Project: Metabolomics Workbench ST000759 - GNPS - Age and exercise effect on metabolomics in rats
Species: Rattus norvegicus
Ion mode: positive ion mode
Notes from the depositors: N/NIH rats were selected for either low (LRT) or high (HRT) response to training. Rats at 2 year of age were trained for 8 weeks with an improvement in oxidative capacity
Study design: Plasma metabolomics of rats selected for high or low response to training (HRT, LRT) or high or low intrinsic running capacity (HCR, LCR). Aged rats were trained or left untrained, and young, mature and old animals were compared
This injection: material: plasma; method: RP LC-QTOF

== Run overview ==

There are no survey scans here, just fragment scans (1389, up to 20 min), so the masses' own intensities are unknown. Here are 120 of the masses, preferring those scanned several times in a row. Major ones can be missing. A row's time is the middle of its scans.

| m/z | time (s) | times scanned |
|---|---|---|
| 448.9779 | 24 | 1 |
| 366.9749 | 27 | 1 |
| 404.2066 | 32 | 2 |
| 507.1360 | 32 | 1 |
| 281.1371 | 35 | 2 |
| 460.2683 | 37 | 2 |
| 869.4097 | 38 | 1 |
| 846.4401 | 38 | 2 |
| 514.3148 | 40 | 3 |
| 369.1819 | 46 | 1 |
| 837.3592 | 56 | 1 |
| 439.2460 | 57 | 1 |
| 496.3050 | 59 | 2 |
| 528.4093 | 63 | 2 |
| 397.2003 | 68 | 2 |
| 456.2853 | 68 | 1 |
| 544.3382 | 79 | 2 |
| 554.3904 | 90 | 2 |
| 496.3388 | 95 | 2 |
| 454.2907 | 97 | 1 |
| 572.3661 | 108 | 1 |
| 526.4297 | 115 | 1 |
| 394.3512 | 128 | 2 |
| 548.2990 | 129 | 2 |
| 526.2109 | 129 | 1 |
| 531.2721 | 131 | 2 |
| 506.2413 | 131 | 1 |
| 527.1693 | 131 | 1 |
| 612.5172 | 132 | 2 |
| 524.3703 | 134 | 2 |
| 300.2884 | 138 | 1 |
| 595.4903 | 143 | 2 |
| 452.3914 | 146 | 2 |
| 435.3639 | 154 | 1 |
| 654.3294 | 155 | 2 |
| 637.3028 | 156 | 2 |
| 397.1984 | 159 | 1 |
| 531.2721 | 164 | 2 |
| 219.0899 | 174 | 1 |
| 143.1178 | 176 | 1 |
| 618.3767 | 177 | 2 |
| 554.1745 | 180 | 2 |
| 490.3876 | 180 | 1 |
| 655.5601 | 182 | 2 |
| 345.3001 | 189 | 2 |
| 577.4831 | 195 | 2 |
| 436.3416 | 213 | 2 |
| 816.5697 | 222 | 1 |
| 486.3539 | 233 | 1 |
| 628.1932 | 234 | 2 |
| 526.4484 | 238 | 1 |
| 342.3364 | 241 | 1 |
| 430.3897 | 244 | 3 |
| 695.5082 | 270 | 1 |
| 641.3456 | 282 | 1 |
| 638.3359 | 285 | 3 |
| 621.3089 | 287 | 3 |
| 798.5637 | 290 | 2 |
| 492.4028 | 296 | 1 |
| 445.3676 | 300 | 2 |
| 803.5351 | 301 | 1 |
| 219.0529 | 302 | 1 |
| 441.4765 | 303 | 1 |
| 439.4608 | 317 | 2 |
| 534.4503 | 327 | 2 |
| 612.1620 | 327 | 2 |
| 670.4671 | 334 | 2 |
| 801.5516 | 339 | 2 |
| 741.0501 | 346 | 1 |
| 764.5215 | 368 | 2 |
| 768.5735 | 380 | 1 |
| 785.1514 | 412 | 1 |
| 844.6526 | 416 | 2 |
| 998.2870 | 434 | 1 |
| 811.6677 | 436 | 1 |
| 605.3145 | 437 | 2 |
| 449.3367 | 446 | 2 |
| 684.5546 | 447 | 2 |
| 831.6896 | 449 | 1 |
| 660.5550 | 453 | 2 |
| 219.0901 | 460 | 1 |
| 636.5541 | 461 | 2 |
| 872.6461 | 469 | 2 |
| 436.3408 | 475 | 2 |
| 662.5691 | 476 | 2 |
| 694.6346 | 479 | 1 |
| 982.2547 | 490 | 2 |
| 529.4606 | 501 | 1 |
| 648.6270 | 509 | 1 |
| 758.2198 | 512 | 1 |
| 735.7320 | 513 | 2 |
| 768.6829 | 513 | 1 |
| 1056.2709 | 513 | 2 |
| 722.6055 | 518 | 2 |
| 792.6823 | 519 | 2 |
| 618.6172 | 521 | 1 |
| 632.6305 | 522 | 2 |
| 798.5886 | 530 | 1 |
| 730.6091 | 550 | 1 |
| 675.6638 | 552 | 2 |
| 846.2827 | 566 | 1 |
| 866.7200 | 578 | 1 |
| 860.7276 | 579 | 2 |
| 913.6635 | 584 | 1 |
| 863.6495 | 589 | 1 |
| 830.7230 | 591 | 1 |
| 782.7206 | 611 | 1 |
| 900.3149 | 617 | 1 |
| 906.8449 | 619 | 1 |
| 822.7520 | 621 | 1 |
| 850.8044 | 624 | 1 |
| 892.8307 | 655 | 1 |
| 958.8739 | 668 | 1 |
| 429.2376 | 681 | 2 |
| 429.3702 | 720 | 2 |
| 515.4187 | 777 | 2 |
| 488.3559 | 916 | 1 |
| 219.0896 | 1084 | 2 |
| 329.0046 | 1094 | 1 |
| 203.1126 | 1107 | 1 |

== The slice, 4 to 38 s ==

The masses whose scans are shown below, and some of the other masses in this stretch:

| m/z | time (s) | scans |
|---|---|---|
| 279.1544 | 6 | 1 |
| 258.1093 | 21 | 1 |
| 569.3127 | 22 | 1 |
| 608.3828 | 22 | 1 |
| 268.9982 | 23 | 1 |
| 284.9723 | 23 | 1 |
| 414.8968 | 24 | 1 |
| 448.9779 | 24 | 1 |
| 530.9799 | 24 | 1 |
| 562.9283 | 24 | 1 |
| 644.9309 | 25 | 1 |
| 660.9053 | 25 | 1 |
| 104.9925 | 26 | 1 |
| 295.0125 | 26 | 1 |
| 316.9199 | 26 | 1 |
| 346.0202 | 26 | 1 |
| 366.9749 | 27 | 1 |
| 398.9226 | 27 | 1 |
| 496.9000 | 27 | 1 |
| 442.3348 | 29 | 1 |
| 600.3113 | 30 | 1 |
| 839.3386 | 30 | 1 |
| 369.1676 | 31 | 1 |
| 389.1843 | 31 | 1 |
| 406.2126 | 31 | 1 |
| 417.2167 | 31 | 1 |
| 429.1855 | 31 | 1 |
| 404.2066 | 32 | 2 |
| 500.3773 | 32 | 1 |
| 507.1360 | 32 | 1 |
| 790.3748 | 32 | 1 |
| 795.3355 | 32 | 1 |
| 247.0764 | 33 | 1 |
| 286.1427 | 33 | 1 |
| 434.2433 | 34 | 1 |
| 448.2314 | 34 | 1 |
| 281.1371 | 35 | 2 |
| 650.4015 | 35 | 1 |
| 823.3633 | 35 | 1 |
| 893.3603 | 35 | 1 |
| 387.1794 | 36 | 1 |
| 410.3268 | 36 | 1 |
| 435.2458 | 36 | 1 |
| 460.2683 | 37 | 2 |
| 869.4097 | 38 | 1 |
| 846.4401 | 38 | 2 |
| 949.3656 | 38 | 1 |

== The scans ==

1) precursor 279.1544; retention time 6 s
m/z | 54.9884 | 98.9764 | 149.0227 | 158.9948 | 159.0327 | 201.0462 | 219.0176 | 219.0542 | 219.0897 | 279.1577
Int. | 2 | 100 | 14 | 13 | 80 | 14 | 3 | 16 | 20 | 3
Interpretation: Likely calcium adduct ion: CaC10H27N2O4+. Estimated probability 0.73.

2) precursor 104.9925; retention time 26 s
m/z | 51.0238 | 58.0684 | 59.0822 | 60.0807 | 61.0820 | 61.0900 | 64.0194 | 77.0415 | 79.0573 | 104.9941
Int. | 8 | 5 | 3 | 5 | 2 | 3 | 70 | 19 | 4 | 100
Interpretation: No annotation.

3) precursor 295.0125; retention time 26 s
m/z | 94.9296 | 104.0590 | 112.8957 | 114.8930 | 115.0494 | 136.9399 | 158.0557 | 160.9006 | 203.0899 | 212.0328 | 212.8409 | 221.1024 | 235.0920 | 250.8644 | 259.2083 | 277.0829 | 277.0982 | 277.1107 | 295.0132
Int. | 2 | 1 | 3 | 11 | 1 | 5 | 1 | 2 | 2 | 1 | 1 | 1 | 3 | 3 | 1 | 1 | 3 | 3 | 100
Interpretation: Likely inorganic or metal-containing ion. Estimated probability 0.80.

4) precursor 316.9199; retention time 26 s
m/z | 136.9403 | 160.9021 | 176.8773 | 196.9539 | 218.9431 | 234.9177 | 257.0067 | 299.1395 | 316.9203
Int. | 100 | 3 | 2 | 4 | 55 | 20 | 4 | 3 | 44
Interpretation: Likely salt cluster ion: C4H9O8PNaK2+. Estimated probability 0.97.

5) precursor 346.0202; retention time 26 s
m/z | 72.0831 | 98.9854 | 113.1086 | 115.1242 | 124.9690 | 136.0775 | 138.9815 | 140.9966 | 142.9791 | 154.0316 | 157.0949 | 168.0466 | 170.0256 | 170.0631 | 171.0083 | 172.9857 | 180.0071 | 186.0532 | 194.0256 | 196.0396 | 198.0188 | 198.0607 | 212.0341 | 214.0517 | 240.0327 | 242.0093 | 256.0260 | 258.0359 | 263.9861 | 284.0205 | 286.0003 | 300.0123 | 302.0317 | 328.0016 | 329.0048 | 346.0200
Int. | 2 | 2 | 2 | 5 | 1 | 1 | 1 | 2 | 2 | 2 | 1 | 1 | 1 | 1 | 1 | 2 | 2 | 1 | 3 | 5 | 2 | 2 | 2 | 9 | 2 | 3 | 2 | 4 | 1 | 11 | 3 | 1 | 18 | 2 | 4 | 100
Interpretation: Likely metal adduct ion. Estimated probability 0.65.

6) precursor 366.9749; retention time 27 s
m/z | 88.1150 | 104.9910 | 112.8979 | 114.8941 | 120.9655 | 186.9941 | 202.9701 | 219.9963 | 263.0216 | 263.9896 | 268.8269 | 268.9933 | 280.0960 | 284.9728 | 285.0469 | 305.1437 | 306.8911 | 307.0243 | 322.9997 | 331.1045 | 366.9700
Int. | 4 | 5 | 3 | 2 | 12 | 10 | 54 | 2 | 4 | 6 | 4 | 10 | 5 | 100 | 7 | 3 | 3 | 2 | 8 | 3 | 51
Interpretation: Likely inorganic or metal-containing ion. Estimated probability 0.80.

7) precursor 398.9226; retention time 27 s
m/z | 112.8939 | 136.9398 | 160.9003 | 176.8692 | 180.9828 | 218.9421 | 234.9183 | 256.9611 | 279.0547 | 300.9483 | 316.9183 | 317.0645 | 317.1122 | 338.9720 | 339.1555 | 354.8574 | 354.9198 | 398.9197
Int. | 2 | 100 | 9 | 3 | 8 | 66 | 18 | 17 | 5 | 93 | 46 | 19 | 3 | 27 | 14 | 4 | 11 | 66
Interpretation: Likely inorganic or metal-containing ion. Estimated probability 0.80.

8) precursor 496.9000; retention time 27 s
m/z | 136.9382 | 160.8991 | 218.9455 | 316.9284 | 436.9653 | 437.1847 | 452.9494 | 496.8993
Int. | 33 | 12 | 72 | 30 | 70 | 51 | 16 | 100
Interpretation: Likely inorganic or metal-containing ion. Estimated probability 0.65.

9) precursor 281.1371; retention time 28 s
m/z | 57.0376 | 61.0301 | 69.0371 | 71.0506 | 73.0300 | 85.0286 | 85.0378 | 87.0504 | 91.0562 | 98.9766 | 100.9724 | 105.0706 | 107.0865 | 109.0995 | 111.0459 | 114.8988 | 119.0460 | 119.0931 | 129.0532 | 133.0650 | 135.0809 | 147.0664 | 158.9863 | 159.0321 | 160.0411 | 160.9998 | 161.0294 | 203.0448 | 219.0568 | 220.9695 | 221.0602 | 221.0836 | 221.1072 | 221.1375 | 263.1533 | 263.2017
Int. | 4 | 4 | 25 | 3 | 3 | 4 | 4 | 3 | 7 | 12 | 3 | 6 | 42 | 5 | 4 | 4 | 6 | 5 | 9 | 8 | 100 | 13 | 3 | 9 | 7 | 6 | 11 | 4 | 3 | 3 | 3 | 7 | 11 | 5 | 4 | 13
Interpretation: Neutral losses: C6H10O4 to 135.0809. Small ions: 135.0809 C9H11O+, 107.0865 C8H11+, 105.0706 C8H9+.

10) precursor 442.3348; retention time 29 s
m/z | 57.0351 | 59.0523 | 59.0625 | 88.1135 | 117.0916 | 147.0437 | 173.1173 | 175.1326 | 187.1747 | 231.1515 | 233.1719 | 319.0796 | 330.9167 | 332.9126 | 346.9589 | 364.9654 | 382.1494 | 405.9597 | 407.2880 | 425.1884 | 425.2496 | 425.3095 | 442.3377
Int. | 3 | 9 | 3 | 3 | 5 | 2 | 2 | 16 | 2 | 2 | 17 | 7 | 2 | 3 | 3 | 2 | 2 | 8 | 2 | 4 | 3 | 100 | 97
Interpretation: Neutral losses: NH3 to 425.3095. Small ions: 117.0916 C6H13O2+. Ranked ion formulas (unconfirmed): C25H48NO3S+ 0.16.

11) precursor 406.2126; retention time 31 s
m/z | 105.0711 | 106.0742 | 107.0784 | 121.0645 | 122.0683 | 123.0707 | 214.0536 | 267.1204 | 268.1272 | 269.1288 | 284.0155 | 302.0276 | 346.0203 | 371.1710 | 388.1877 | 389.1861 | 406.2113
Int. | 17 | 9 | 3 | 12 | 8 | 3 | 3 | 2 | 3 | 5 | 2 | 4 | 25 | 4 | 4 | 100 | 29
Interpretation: Best ion formula, uncertain: C22H30NO6+. The selected precursor is its M+2 isotope peak. Estimated probability 0.74.

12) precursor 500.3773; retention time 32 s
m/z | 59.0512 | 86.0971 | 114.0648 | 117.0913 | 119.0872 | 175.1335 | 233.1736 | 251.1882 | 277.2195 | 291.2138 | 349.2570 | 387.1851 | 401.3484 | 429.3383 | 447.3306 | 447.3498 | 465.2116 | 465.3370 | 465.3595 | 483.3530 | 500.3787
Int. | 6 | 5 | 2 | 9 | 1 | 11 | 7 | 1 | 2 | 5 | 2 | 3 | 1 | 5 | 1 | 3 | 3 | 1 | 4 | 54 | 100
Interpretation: Tentatively PPG (8), CC(O)COC(C)COC(C)COC(C)COC(C)COC(C)COC(C)COC(C)CO (C24H50O9, [M+NH4]+). Estimated probability 0.64. Likely class: Organooxygen compounds. This scan alone may not settle the call.
Structure candidates for C24H50O9 [M+NH4]+, most likely first:
  PPG (8), CC(O)COC(C)COC(C)COC(C)COC(C)COC(C)COC(C)COC(C)CO: 0.64
  CC(O)COC(C)COC(C)COC(C)COCC(C)OCC(C)OCC(C)OCC(C)O: 0.06
  OCCCOCCCOCCCOCCCOCCCOCCCOCCCOCCCO: 0.04
  not listed: 0.26
Peak assignments:
  117.0913 = C6H13O2+
  175.1335 = C9H19O3+
  483.3530 = C24H51O9+ (loss of NH3)
  500.3787 = C24H54NO9+ precursor

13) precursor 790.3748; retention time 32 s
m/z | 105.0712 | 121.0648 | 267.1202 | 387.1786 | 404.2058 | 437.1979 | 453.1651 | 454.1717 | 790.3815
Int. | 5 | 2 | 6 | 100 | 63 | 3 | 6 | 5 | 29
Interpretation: Best ion formula, uncertain: C44H56NO12+. This ion alone may not settle the call.

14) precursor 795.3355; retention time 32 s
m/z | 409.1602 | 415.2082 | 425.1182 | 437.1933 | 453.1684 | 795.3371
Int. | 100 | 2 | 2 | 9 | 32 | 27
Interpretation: Composition C44H52NaO12+; not identified further. Estimated probability 0.96.
Peak assignments:
  409.1602 = C31H21O+
  795.3371 = C44H52NaO12+ precursor

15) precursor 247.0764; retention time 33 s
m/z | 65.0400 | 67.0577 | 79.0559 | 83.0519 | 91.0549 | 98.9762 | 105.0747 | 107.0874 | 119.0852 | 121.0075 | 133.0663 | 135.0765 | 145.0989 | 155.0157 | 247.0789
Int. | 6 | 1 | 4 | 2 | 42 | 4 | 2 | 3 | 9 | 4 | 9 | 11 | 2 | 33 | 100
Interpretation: Best ion formula, uncertain: C14H15O2S+. Estimated probability 0.77. Likely class: Benzene and substituted derivatives.
Structure candidates for C14H14O2S [M+H]+, most likely first:
  1-methyl-4-(4-methylphenyl)sulfonylbenzene, Cc1ccc(S(=O)(=O)c2ccc(C)cc2)cc1: 0.38
  not listed: 0.62
Peak assignments:
  91.0549 = C7H7+
  119.0852 = C9H11+
  155.0157 = C7H7O2S+ (loss of C7H8)
  247.0789 = C14H15O2S+ precursor

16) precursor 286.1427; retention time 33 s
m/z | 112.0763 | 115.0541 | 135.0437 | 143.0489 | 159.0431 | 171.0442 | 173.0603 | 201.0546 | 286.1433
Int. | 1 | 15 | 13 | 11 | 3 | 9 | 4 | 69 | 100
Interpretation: Neutral formula C17H19NO3 ([M+H]+); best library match Piperine, SMILES O=C(C=CC=Cc1ccc2c(c1)OCO2)N1CCCCC1. Compound class: Alkaloids and derivatives.
Peak assignments:
  112.0763 = C6H10NO+
  115.0541 = C9H7+
  135.0437 = C8H7O2+
  143.0489 = C10H7O+
  171.0442 = C11H7O2+
  173.0603 = C11H9O2+
  201.0546 = C12H9O3+ (loss of C5H11N)
  286.1433 = C17H20NO3+ precursor

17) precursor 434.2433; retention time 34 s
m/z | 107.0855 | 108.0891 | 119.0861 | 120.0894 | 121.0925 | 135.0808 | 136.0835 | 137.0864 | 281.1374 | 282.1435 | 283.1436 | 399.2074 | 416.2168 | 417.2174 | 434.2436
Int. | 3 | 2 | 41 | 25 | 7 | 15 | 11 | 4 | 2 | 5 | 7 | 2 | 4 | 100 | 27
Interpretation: Small ions: 119.0861 C9H11+.

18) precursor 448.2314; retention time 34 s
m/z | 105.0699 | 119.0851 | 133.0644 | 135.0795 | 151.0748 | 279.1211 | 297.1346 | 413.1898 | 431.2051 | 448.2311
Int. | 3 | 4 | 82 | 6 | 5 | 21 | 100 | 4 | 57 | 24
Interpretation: Best ion formula, uncertain: C24H34NO7+. This ion alone may not settle the call. Estimated probability 0.75.
Peak assignments:
  133.0644 = C9H9O+
  151.0748 = C9H11O2+
  297.1346 = C15H21O6+
  448.2311 = C24H34NO7+ precursor

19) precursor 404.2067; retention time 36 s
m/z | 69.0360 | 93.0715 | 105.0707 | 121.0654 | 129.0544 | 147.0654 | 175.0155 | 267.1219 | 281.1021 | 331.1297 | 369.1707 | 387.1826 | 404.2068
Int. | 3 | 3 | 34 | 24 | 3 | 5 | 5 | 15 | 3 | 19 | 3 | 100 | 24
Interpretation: Best ion formula, uncertain: C22H30NO6+. Estimated probability 0.57.
Structure candidates for C22H26O6 [M+NH4]+, most likely first:
  Cc1ccc(C2OC3COC(c4ccc(C)cc4)OC3C(C(O)CO)O2)cc1: 0.46
  not listed: 0.54
Peak assignments:
  105.0707 = C8H9+
  121.0654 = C8H9O+
  147.0654 = C6H11O4+
  387.1826 = C22H27O6+ (loss of NH3)
  404.2068 = C22H30NO6+ precursor

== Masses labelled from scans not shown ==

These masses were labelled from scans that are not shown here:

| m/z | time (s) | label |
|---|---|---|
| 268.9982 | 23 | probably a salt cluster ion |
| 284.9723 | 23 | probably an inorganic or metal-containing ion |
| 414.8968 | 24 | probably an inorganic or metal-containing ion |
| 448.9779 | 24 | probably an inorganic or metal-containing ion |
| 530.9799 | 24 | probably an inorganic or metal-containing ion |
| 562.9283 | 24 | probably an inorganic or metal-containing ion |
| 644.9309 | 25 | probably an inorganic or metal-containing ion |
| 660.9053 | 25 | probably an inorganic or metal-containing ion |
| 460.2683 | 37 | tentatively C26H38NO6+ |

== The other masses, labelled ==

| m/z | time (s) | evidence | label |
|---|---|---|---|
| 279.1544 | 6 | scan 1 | probably a calcium adduct ion |
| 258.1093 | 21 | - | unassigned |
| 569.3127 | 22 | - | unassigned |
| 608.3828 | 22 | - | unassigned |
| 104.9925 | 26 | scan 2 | unassigned |
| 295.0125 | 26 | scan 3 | probably an inorganic or metal-containing ion |
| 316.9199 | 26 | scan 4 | probably a salt cluster ion |
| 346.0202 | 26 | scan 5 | probably a metal adduct ion |
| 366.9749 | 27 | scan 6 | probably an inorganic or metal-containing ion |
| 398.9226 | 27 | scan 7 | probably an inorganic or metal-containing ion |
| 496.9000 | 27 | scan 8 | probably an inorganic or metal-containing ion |
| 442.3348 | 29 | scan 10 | unassigned |
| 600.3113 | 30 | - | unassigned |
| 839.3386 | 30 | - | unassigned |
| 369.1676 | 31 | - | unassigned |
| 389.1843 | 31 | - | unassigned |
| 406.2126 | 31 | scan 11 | perhaps an isotope peak of C22H30NO6+ |
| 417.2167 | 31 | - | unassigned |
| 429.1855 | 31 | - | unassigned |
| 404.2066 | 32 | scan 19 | tentatively C22H30NO6+ |
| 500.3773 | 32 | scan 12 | tentatively PPG (8), C24H50O9 [M+NH4]+, usually a lab contaminant |
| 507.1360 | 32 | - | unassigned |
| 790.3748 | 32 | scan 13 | tentatively C44H56NO12+ |
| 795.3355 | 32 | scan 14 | C44H52NaO12+ |
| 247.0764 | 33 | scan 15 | tentatively C14H15O2S+ |
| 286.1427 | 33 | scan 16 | putatively Piperine, C17H19NO3 [M+H]+ |
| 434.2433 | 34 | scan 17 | unassigned |
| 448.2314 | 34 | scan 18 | tentatively C24H34NO7+ |
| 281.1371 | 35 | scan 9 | unassigned |
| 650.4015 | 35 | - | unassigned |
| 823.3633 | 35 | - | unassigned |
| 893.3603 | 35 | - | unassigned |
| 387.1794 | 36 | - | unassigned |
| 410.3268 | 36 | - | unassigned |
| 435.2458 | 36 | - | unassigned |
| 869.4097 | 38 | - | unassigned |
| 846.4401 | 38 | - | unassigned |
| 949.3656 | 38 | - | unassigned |